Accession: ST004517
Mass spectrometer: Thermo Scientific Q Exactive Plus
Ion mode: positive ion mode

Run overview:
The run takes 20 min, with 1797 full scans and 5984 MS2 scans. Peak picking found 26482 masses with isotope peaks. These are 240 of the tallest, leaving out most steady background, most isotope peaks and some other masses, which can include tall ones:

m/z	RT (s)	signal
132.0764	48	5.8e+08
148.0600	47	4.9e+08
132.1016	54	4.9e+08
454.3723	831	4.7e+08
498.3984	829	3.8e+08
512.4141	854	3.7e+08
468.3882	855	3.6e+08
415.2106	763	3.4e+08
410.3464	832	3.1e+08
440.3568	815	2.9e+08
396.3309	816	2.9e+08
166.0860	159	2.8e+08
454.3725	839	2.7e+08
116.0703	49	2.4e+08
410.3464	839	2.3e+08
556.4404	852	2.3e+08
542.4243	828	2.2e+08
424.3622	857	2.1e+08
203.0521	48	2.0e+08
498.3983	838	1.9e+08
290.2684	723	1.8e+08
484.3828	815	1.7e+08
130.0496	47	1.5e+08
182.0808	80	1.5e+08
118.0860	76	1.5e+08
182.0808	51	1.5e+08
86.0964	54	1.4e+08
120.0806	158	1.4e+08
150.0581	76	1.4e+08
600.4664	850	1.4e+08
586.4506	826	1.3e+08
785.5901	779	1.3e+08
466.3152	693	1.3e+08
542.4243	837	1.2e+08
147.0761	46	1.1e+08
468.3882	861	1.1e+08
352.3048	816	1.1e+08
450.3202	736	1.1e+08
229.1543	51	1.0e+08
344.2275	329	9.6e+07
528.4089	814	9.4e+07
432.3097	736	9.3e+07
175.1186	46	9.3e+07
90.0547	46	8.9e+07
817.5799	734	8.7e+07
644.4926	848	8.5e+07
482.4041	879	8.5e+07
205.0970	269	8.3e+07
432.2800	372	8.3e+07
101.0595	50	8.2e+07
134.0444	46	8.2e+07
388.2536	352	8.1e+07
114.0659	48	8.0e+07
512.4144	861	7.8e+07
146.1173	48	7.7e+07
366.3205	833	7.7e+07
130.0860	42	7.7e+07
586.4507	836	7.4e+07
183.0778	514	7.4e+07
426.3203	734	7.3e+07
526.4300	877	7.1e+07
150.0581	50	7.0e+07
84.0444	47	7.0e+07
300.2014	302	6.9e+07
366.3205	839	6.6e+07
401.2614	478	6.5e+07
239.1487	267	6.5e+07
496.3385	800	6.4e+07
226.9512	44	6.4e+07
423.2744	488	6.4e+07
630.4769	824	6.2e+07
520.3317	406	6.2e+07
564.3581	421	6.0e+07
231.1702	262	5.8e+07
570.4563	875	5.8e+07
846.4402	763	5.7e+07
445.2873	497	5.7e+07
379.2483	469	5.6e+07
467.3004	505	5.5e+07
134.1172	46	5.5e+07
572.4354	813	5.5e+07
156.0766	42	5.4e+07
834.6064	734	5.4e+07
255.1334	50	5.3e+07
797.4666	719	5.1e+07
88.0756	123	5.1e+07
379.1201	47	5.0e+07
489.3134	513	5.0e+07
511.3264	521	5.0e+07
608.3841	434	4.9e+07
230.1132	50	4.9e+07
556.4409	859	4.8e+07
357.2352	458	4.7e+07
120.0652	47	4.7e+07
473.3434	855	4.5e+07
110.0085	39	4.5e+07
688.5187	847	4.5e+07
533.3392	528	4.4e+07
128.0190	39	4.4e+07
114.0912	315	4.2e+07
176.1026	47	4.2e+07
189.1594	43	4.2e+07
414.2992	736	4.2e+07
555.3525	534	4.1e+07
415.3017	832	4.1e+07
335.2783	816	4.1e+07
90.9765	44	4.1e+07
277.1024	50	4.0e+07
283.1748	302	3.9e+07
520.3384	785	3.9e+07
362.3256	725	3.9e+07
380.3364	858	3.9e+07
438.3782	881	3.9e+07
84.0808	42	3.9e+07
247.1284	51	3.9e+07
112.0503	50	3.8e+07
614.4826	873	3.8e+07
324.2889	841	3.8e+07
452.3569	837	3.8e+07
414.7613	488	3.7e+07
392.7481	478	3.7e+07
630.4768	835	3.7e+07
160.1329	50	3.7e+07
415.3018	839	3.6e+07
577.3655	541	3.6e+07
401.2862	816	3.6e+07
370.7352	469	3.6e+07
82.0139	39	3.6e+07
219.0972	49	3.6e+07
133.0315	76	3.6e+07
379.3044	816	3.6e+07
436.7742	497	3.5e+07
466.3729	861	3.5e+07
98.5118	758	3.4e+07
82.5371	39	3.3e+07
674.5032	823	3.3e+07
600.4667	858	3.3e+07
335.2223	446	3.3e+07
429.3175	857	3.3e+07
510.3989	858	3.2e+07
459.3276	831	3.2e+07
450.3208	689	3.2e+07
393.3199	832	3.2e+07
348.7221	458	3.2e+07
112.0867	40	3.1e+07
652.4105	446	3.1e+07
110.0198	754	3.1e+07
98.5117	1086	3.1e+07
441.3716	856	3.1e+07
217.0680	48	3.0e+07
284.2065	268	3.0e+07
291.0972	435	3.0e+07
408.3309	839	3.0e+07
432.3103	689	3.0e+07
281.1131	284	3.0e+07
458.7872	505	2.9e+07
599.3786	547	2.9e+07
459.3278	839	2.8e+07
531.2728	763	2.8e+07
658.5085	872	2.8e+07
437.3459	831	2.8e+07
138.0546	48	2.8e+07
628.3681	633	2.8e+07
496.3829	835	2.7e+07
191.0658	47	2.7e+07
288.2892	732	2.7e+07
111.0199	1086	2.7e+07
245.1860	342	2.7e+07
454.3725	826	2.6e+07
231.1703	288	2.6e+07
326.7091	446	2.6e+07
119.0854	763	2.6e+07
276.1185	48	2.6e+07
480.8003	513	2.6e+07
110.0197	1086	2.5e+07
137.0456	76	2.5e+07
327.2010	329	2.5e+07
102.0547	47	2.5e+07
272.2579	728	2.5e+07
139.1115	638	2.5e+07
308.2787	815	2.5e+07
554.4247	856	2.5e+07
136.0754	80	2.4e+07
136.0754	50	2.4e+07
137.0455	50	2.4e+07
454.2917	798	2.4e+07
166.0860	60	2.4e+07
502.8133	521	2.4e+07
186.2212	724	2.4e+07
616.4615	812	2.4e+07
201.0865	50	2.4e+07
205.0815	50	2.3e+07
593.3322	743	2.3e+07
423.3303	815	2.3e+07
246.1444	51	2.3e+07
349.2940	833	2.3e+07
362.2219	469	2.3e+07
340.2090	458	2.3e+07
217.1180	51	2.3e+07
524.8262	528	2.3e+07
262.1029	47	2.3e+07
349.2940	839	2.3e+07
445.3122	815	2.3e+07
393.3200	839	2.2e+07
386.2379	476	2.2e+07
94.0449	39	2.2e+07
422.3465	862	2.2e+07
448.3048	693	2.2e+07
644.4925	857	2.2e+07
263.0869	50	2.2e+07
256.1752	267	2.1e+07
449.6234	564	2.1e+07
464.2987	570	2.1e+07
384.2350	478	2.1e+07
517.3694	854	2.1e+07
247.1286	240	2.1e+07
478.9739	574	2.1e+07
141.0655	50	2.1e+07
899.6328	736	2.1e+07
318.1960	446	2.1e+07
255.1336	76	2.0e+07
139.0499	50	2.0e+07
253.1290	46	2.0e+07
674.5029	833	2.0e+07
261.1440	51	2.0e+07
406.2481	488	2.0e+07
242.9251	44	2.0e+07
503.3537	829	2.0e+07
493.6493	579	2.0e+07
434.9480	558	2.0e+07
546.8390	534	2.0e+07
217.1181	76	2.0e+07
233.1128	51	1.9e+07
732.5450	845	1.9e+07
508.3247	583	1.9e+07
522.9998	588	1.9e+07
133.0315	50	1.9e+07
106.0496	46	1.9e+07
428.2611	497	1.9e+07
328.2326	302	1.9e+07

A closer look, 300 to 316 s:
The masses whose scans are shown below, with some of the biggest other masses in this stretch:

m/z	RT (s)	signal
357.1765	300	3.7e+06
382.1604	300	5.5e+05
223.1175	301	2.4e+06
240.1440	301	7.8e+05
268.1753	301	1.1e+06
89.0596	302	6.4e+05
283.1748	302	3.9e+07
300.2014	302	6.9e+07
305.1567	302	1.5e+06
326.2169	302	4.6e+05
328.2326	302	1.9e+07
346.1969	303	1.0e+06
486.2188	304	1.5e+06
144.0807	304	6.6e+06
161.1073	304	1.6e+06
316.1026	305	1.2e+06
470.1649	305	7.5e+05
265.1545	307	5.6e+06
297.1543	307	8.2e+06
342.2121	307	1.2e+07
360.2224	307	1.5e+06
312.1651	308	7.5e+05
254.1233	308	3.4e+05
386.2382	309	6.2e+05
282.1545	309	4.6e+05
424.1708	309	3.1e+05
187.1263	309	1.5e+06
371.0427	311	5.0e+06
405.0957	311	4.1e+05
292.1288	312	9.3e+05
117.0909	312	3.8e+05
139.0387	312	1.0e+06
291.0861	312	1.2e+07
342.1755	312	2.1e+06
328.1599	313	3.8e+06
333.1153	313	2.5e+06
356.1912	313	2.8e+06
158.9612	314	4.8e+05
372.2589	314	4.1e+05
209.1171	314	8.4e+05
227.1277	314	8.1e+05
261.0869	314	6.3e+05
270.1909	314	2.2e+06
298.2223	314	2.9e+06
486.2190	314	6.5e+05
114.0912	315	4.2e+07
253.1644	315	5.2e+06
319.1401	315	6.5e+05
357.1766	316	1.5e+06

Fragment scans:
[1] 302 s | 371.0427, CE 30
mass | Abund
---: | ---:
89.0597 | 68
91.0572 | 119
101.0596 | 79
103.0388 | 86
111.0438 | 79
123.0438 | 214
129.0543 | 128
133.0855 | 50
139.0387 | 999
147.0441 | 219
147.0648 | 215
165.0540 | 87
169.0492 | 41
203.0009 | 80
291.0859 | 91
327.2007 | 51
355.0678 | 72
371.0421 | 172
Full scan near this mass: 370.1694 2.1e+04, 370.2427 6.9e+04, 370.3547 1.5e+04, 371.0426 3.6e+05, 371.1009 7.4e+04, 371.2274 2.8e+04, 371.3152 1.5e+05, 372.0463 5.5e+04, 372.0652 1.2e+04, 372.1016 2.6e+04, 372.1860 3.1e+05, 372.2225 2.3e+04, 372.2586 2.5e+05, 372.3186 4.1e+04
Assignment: Likely formula C15H14O9S ([M+H]+, ion C15H15O9S+). Estimated probability 0.95. Class: Flavonoids.
Peak formulas, by exact mass: 371.0421 C15H15O9S+ precursor; 291.0859 C15H15O6+; 203.0009 C7H7O5S+; 169.0492 C8H9O4+; 165.0540 C9H9O3+; 147.0441 C9H7O2+; 139.0387 C7H7O3+; 129.0543 C6H9O3+; 123.0438 C7H7O2+; 111.0438 C6H7O2+; 103.0388 C4H7O3+; 101.0596 C5H9O2+; 89.0597 C4H9O2+
Chance of each structure for C15H14O9S [M+H]+: Catechin 3'-sulfate, O=S(=O)(O)Oc1cc(C2Oc3cc(O)cc(O)c3CC2O)ccc1O: 0.06; Catechin 4'-sulfate, O=S(=O)(O)Oc1ccc(C2Oc3cc(O)cc(O)c3CC2O)cc1O: 0.04; none of these: 0.90

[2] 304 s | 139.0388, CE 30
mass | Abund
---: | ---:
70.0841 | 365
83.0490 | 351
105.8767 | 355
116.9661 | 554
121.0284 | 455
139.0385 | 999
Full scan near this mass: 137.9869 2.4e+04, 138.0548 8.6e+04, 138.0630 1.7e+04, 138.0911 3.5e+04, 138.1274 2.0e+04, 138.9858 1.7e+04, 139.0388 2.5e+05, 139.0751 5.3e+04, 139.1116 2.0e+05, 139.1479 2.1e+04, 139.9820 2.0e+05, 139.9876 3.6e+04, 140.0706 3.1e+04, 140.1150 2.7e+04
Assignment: Likely formula C7H6O3 ([M+H]+, ion C7H7O3+). The spectrum may be mixed.

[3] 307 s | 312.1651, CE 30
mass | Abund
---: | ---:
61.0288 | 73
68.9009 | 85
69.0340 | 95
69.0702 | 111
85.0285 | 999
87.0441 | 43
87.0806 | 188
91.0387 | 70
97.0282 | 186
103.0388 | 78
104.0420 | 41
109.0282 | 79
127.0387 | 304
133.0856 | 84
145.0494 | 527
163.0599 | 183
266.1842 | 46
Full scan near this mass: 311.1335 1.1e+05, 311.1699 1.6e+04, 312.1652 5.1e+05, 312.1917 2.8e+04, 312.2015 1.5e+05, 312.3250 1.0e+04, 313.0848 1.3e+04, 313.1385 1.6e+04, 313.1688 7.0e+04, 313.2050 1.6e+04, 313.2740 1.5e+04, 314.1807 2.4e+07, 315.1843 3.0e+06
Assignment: Likely formula C12H22O8 ([M+NH4]+, ion C12H26NO8+). Estimated probability 0.97.
Peak formulas, by exact mass: 163.0599 C6H11O5+; 145.0494 C6H9O4+; 127.0387 C6H7O3+; 109.0282 C6H5O2+; 103.0388 C4H7O3+; 97.0282 C5H5O2+; 91.0387 C3H7O3+; 87.0806 C5H11O+; 87.0441 C4H7O2+; 85.0285 C4H5O2+; 69.0702 C5H9+; 69.0340 C4H5O+; 61.0288 C2H5O2+

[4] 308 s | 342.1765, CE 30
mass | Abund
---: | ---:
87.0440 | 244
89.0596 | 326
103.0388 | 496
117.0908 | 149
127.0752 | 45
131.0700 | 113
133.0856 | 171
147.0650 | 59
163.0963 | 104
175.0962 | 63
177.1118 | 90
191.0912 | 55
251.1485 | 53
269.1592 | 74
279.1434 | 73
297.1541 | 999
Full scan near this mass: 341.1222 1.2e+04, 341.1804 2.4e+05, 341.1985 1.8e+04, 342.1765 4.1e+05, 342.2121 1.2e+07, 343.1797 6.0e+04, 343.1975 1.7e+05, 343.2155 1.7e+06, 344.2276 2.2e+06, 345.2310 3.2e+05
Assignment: Likely formula C13H24O9 ([M+NH4]+, ion C13H28NO9+). A better scan would help confirm this. Estimated probability 0.73. The spectrum may be mixed.
Peak formulas, by exact mass: 297.1541 C12H25O8+; 279.1434 C12H23O7+; 269.1592 C11H25O7+; 251.1485 C11H23O6+; 191.0912 C8H15O5+; 177.1118 C8H17O4+; 175.0962 C8H15O4+; 163.0963 C7H15O4+; 147.0650 C6H11O4+; 131.0700 C6H11O3+; 127.0752 C7H11O2+; 117.0908 C6H13O2+; 103.0388 C4H7O3+; 89.0596 C4H9O2+; 87.0440 C4H7O2+

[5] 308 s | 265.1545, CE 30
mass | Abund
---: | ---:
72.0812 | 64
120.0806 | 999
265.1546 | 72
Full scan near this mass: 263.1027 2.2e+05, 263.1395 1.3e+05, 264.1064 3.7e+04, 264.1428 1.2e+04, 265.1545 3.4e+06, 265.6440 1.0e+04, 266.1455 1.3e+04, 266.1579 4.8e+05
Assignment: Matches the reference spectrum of Phenylalanylvaline. Formula C14H20N2O3, ion [M+H]+, structure CC(C)C(NC(=O)C(N)Cc1ccccc1)C(=O)O. Class: Organic acids and derivatives / Carboxylic acids and derivatives.
Peak formulas, by exact mass: 265.1546 C14H21N2O3+ precursor; 120.0806 C8H10N+ phenylalanine immonium; 72.0812 C4H10N+ valine immonium

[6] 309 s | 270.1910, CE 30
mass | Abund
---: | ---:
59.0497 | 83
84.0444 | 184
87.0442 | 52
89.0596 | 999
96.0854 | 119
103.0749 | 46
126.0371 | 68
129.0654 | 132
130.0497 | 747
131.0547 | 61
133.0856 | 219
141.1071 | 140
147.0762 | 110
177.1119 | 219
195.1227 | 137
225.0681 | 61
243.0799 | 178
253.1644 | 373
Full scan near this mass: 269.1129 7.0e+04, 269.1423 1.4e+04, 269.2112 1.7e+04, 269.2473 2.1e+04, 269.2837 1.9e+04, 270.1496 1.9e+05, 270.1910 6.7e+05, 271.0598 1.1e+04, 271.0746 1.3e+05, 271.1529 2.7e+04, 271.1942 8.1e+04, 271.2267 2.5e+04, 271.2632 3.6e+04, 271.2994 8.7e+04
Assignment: Ion formula C11H28NO6+; adduct and structure open. Estimated probability 0.97. Class: Organooxygen compounds.
Peak formulas, by exact mass: 253.1644 C11H25O6+; 195.1227 C8H19O5+; 177.1119 C8H17O4+; 103.0749 C5H11O2+; 89.0596 C4H9O2+; 87.0442 C4H7O2+; 59.0497 C3H7O+

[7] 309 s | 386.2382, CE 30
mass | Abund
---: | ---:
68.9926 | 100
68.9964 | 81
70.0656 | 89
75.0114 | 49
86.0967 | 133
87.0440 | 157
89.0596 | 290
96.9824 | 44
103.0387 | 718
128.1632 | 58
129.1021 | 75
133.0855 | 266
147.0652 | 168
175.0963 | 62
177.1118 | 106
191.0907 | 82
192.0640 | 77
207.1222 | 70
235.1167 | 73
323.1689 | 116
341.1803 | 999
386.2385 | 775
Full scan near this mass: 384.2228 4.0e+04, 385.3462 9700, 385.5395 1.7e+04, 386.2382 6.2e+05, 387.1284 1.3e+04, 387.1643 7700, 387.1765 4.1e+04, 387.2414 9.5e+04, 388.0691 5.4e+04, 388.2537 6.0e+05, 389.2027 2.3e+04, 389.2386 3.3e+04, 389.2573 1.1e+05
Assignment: Likely formula C16H32O9 ([M+NH4]+, ion C16H36NO9+). Estimated probability 0.86.
Peak formulas, by exact mass: 386.2385 C16H36NO9+ precursor; 341.1803 C14H29O9+; 323.1689 C14H27O8+; 207.1222 C9H19O5+; 191.0907 C8H15O5+; 177.1118 C8H17O4+; 175.0963 C8H15O4+; 147.0652 C6H11O4+; 103.0387 C4H7O3+; 89.0596 C4H9O2+; 87.0440 C4H7O2+; 68.9964 C3HO2+

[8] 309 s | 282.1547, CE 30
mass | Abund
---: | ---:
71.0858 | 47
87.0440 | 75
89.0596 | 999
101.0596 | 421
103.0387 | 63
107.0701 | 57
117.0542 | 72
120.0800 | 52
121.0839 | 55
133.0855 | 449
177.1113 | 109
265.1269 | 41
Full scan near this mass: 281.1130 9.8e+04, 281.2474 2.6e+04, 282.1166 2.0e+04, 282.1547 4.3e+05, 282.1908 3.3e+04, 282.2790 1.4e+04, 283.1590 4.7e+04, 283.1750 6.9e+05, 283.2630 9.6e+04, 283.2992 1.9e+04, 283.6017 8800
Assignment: Ion formula C11H24NO7+; adduct and structure open. Estimated probability 0.93.
Peak formulas, by exact mass: 265.1269 C11H21O7+; 177.1113 C8H17O4+; 120.0800 C8H10N+; 117.0542 C5H9O3+; 107.0701 C4H11O3+; 103.0387 C4H7O3+; 101.0596 C5H9O2+; 89.0596 C4H9O2+; 87.0440 C4H7O2+; 71.0858 C5H11+

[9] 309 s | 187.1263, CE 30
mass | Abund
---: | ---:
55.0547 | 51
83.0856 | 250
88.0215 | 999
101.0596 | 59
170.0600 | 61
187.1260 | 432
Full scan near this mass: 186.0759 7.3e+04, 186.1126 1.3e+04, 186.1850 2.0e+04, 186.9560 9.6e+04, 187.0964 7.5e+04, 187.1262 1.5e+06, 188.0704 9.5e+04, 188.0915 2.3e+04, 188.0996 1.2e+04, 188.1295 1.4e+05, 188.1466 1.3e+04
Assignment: Tentatively 3-cyclohexyl-1,1-dimethylthiourea, CN(C)C(=S)NC1CCCCC1 or a related isomer (C9H18N2S, [M+H]+). Estimated probability 0.52.
Peak formulas, by exact mass: 187.1260 C9H19N2S+ precursor; 88.0215 C3H6NS+; 83.0856 C6H11+; 55.0547 C4H7+
Chance of each structure for C9H18N2S [M+H]+: 3-cyclohexyl-1,1-dimethylthiourea, CN(C)C(=S)NC1CCCCC1: 0.47; none of these: 0.53

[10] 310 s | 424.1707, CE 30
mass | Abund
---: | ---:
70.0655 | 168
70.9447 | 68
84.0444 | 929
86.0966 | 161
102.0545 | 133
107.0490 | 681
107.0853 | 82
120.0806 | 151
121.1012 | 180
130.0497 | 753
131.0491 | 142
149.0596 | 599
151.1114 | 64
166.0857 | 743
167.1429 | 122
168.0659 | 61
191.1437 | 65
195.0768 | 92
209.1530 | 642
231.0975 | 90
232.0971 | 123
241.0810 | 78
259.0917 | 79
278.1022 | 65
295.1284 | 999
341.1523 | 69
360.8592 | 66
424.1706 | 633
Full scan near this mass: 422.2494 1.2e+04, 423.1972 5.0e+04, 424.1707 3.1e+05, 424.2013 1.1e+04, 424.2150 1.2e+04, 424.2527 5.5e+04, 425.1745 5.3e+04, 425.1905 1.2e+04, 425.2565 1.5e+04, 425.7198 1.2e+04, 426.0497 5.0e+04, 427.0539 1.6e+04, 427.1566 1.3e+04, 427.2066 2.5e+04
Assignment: Likely formula C19H25N3O8 ([M+H]+, ion C19H26N3O8+). Estimated probability 0.98. Class: Carboxylic acids and derivatives.
Peak formulas, by exact mass: 424.1706 C19H26N3O8+ precursor; 295.1284 C14H19N2O5+; 278.1022 C14H16NO5+; 259.0917 C10H15N2O6+; 241.0810 C10H13N2O5+; 232.0971 C13H14NO3+; 231.0975 C9H15N2O5+; 209.1530 C13H21O2+; 195.0768 C9H11N2O3+; 191.1437 C13H19O+; 168.0659 C8H10NO3+; 167.1429 C11H19O+; 166.0857 C9H12NO2+; 151.1114 C10H15O+; 149.0596 C9H9O2+; 131.0491 C9H7O+; 130.0497 C5H8NO3+; 121.1012 C9H13+; 120.0806 C8H10N+; 107.0853 C8H11+; 107.0490 C7H7O+; 102.0545 C4H8NO2+; 86.0966 C5H12N+; 84.0444 C4H6NO+; 70.0655 C4H8N+
Chance of each structure for C19H25N3O8 [M+H]+: NC(CCC(=O)NC(CCC(=O)NC(Cc1ccccc1)C(=O)O)C(=O)O)C(=O)O (in silico): 0.10; NC(CCC(=O)NC(CCC(=O)NC(CC(=O)O)c1ccccc1)C(=O)O)C(=O)O (in silico): 0.07; NC(CCC(=O)NC(CCC(=O)O)C(=O)NC(Cc1ccccc1)C(=O)O)C(=O)O (in silico): 0.04; none of these: 0.79

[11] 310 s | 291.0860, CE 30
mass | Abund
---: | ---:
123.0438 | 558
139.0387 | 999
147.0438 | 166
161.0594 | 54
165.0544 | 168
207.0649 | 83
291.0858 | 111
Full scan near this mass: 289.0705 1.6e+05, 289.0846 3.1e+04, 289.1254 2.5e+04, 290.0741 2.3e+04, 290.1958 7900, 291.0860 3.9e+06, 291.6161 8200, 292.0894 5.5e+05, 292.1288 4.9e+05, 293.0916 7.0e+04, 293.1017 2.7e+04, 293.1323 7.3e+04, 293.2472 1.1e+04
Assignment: C15H14O6, seen as [M+H]+. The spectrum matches epicatechin, Oc1cc(O)c2c(c1)OC(c1ccc(O)c(O)c1)C(O)C2 (MSI level 2). Could also be 3`,4,4`,5,7-Pentahydroxyflavan (Oc1cc(O)c2c(c1)OC(c1ccc(O)c(O)c1)CC2O). (Phenylpropanoids and polyketides > Flavonoids).
Peak formulas, by exact mass: 291.0858 C15H15O6+ precursor; 207.0649 C11H11O4+; 165.0544 C9H9O3+; 161.0594 C10H9O2+; 147.0438 C9H7O2+; 139.0387 C7H7O3+; 123.0438 C7H7O2+

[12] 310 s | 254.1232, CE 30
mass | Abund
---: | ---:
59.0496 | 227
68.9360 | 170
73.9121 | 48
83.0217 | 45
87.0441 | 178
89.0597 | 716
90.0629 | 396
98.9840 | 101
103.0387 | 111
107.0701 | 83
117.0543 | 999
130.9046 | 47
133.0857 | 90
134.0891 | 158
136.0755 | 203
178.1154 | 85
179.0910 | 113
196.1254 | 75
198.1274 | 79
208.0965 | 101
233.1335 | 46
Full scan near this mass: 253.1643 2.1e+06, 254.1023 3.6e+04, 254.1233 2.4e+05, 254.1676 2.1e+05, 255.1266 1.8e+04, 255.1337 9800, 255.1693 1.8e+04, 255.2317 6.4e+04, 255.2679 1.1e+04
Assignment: Ion formula probably C9H20NO7+. Another ion of the same compound would help confirm this. Estimated probability 0.72. The spectrum may be mixed.
Peak formulas, by exact mass: 179.0910 C7H15O5+; 117.0543 C5H9O3+; 107.0701 C4H11O3+; 103.0387 C4H7O3+; 89.0597 C4H9O2+; 87.0441 C4H7O2+; 59.0496 C3H7O+

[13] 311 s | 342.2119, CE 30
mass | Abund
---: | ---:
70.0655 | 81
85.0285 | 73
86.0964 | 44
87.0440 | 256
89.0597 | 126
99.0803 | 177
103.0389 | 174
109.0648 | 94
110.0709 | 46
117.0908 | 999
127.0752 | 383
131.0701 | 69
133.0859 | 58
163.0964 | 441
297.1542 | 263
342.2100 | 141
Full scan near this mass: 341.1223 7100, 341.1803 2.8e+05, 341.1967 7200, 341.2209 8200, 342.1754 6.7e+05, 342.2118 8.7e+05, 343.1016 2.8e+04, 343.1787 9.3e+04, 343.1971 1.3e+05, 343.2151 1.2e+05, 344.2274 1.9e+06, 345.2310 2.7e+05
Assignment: Likely formula C14H28O8 ([M+NH4]+, ion C14H32NO8+). Estimated probability 0.85.
Peak formulas, by exact mass: 342.2100 C14H32NO8+ precursor; 297.1542 C12H25O8+; 163.0964 C7H15O4+; 131.0701 C6H11O3+; 127.0752 C7H11O2+; 117.0908 C6H13O2+; 109.0648 C7H9O+; 103.0389 C4H7O3+; 99.0803 C6H11O+; 89.0597 C4H9O2+; 87.0440 C4H7O2+; 85.0285 C4H5O2+

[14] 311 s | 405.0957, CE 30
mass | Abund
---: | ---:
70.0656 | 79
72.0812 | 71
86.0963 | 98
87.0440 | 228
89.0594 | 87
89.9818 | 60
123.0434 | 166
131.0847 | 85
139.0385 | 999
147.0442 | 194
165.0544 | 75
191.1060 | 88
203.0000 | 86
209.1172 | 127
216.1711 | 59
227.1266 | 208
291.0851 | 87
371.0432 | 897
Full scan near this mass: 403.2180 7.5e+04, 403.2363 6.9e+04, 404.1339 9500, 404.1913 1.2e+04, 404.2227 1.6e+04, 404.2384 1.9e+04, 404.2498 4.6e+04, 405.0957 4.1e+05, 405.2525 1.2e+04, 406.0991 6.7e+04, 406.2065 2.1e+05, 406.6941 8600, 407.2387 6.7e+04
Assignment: By mass alone: 131.0847 C10H11+, 89.0594 C4H9O2+, 87.0440 C4H7O2+, 86.0963 C5H12N+, 72.0812 C4H10N+, 70.0656 C4H8N+. Ranked ion formulas (unconfirmed): C15H21N2O9S+, score 0.37. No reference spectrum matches.

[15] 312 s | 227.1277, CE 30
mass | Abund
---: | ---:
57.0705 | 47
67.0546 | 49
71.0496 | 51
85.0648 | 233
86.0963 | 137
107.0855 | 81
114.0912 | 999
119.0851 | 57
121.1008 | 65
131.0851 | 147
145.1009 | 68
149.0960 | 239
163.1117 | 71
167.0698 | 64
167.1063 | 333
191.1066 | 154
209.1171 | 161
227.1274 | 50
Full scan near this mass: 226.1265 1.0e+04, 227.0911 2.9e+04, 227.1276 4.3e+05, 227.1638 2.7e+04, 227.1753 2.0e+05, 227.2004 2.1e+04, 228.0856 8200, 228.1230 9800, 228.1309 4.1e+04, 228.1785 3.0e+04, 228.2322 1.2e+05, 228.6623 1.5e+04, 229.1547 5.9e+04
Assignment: Precursor loses H2O to 209.1171, 2 H2O to 191.1066, C2H4O2 to 167.1063. By mass alone: 163.1117 C11H15O+, 149.0960 C10H13O+, 121.1008 C9H13+, 119.0851 C9H11+, 107.0855 C8H11+, 86.0963 C5H12N+, 85.0648 C5H9O+, 71.0496 C4H7O+. No formula scored well. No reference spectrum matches.

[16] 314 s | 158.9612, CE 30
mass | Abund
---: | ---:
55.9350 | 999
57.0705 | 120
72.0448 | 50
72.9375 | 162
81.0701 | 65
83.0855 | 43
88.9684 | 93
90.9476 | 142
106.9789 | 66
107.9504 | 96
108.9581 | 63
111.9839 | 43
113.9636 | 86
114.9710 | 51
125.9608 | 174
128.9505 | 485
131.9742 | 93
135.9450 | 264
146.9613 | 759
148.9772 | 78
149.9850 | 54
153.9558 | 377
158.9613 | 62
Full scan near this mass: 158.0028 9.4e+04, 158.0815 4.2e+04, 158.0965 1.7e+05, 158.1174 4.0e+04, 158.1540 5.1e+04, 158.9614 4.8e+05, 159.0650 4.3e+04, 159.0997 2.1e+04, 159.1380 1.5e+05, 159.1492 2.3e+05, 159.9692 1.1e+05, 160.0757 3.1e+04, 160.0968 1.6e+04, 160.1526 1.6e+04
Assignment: Reads as inorganic or metal-containing ion. Estimated probability 0.80.

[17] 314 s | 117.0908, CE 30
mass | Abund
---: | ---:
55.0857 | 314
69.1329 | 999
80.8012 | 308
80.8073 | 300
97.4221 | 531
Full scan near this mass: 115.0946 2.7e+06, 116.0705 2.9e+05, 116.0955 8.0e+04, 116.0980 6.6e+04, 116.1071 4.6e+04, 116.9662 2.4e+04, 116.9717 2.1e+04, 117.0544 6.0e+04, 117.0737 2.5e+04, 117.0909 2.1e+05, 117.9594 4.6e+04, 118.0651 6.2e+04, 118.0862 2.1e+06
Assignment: Ion formula C6H13O2+; adduct and structure open. Another ion of the same compound would help confirm this. Some main peaks are unassigned, so the spectrum may be mixed.

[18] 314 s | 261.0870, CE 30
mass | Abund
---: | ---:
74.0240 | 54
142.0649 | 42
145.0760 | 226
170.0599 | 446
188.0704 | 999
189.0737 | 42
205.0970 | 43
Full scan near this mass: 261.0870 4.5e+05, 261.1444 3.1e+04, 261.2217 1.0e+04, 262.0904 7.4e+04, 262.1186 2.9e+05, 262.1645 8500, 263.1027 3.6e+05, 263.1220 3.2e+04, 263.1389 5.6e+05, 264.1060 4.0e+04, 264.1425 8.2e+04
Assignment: [M+H]+ of C13H12N2O4, probably O=C(O)C1Cc2c([nH]c3ccccc23)C(C(=O)O)N1. Estimated probability 0.72.
Peak formulas, by exact mass: 205.0970 C11H13N2O2+; 188.0704 C11H10NO2+; 170.0599 C11H8NO+; 145.0760 C9H9N2+; 142.0649 C10H8N+; 74.0240 C2H4NO2+
Chance of each structure for C13H12N2O4 [M+H]+: O=C(O)C1Cc2c([nH]c3ccccc23)C(C(=O)O)N1: 0.72; none of these: 0.28

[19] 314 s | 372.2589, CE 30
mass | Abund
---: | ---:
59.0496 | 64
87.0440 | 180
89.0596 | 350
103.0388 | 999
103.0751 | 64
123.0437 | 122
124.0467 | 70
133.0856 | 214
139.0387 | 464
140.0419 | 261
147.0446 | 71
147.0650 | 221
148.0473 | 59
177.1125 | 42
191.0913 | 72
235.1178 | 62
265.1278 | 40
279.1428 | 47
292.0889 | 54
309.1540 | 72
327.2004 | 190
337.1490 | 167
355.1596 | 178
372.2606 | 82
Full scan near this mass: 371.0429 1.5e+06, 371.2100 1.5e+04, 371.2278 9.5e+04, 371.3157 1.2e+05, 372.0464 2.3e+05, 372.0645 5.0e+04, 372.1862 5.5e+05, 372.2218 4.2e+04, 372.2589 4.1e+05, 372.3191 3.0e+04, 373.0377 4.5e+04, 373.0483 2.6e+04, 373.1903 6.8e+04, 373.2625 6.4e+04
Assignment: Likely formula C16H34O8 ([M+NH4]+, ion C16H38NO8+). A better scan would help confirm this. Estimated probability 0.77. The spectrum may be mixed.
Peak formulas, by exact mass: 372.2606 C16H38NO8+ precursor; 327.2004 C14H31O8+; 191.0913 C8H15O5+; 177.1125 C8H17O4+; 147.0650 C6H11O4+; 147.0446 C9H7O2+; 139.0387 C7H7O3+; 123.0437 C7H7O2+; 103.0751 C5H11O2+; 103.0388 C4H7O3+; 89.0596 C4H9O2+; 87.0440 C4H7O2+; 59.0496 C3H7O+
Chance of each structure for C16H34O8 [M+NH4]+: CCOCCOCCOCCOCCOCCOCCOCCO: 0.10; none of these: 0.90

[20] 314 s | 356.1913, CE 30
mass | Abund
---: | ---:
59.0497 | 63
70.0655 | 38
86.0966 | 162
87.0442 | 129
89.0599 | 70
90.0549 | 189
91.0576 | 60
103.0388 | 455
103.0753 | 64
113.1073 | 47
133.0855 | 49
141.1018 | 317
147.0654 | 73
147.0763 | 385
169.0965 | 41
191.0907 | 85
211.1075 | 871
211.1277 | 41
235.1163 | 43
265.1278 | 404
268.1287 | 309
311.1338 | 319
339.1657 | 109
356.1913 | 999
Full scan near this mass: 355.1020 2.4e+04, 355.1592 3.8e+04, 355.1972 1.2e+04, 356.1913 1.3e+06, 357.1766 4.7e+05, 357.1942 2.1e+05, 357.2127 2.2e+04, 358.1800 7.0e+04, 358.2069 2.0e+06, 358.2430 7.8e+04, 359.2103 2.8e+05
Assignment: Ion formula C14H30NO9+; adduct and structure open. A better scan would help confirm this.

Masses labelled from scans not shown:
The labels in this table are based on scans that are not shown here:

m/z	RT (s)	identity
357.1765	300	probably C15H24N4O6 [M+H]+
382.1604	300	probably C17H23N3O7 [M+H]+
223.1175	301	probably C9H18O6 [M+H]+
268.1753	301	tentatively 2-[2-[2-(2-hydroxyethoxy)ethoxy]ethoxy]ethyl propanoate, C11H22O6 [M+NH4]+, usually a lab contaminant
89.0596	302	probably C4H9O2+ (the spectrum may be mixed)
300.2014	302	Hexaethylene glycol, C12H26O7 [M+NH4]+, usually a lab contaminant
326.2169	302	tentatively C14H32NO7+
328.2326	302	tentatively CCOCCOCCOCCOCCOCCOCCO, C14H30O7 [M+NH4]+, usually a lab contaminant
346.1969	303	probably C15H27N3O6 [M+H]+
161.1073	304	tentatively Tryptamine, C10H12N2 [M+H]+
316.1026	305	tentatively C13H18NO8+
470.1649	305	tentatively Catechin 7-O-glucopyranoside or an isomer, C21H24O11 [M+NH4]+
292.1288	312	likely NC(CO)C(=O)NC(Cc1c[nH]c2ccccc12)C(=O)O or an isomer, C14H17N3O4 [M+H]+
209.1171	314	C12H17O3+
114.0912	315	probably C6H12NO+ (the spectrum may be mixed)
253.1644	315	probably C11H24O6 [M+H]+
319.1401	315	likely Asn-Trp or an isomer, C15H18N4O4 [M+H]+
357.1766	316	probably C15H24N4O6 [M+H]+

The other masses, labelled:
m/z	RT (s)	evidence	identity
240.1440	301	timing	probably [M+NH4]+ of the molecule that gives 223.1175 (C9H18O6)
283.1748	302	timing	probably [M+H]+ of the molecule that gives 300.2014 (Hexaethylene glycol), usually a lab contaminant
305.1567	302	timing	probably [M+Na]+ of the molecule that gives 300.2014 (Hexaethylene glycol), usually a lab contaminant
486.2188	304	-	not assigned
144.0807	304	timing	probably [M+H-NH3]+ of the molecule that gives 161.1073 (tentatively Tryptamine)
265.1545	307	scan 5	putatively Phenylalanylvaline, C14H20N2O3 [M+H]+
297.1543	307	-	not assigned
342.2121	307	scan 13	probably C14H28O8 [M+NH4]+, in a PEG-type series, so probably a contaminant
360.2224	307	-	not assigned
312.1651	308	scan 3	probably C12H22O8 [M+NH4]+
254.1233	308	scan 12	tentatively C9H20NO7+ (the spectrum may be mixed)
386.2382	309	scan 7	probably C16H32O9 [M+NH4]+
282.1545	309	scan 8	C11H24NO7+
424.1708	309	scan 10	probably C19H25N3O8 [M+H]+
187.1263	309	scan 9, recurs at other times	tentatively 3-cyclohexyl-1,1-dimethylthiourea or an isomer, C9H18N2S [M+H]+ (perhaps background, or a peak's tail)
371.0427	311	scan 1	probably C15H14O9S [M+H]+
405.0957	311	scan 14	not assigned
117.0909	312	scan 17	probably C6H13O2+ (the spectrum may be mixed)
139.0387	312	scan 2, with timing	C7H7O3+, probably an in-source fragment of the molecule that gives 291.0861 (putatively epicatechin or an isomer)
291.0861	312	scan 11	putatively epicatechin or an isomer, C15H14O6 [M+H]+
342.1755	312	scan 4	probably C13H24O9 [M+NH4]+ (the spectrum may be mixed)
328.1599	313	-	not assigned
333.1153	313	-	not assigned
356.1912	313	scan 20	probably C14H30NO9+
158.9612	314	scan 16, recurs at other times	probably an inorganic or metal-containing ion (perhaps background, or a peak's tail)
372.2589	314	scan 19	probably C16H34O8 [M+NH4]+ (the spectrum may be mixed)
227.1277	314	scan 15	not assigned
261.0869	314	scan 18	likely O=C(O)C1Cc2c([nH]c3ccccc23)C(C(=O)O)N1, C13H12N2O4 [M+H]+
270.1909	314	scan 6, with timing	probably [M+NH4]+ of the molecule that gives 253.1644 (C11H24O6)
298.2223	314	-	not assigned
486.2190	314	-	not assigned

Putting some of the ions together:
- At 301 s, 2 masses probably come from one molecule, C9H18O6: 223.1175 [M+H]+ and 240.1440 [M+NH4]+.
- At 302 s, 3 masses probably come from one molecule, Hexaethylene glycol (C12H26O7), usually a lab contaminant: 300.2014 [M+NH4]+, 283.1748 [M+H]+ and 305.1567 [M+Na]+.
- At 304 s, 2 masses probably come from one molecule, tentatively Tryptamine (C10H12N2): 161.1073 [M+H]+ and 144.0807 [M+H-NH3]+.
- At 312 s, 2 masses probably come from one molecule, putatively epicatechin or an isomer (C15H14O6): 291.0861 [M+H]+ and 139.0387 fragment.
- At 315 s, 2 masses probably come from one molecule, C11H24O6: 253.1644 [M+H]+ and 270.1909 [M+NH4]+.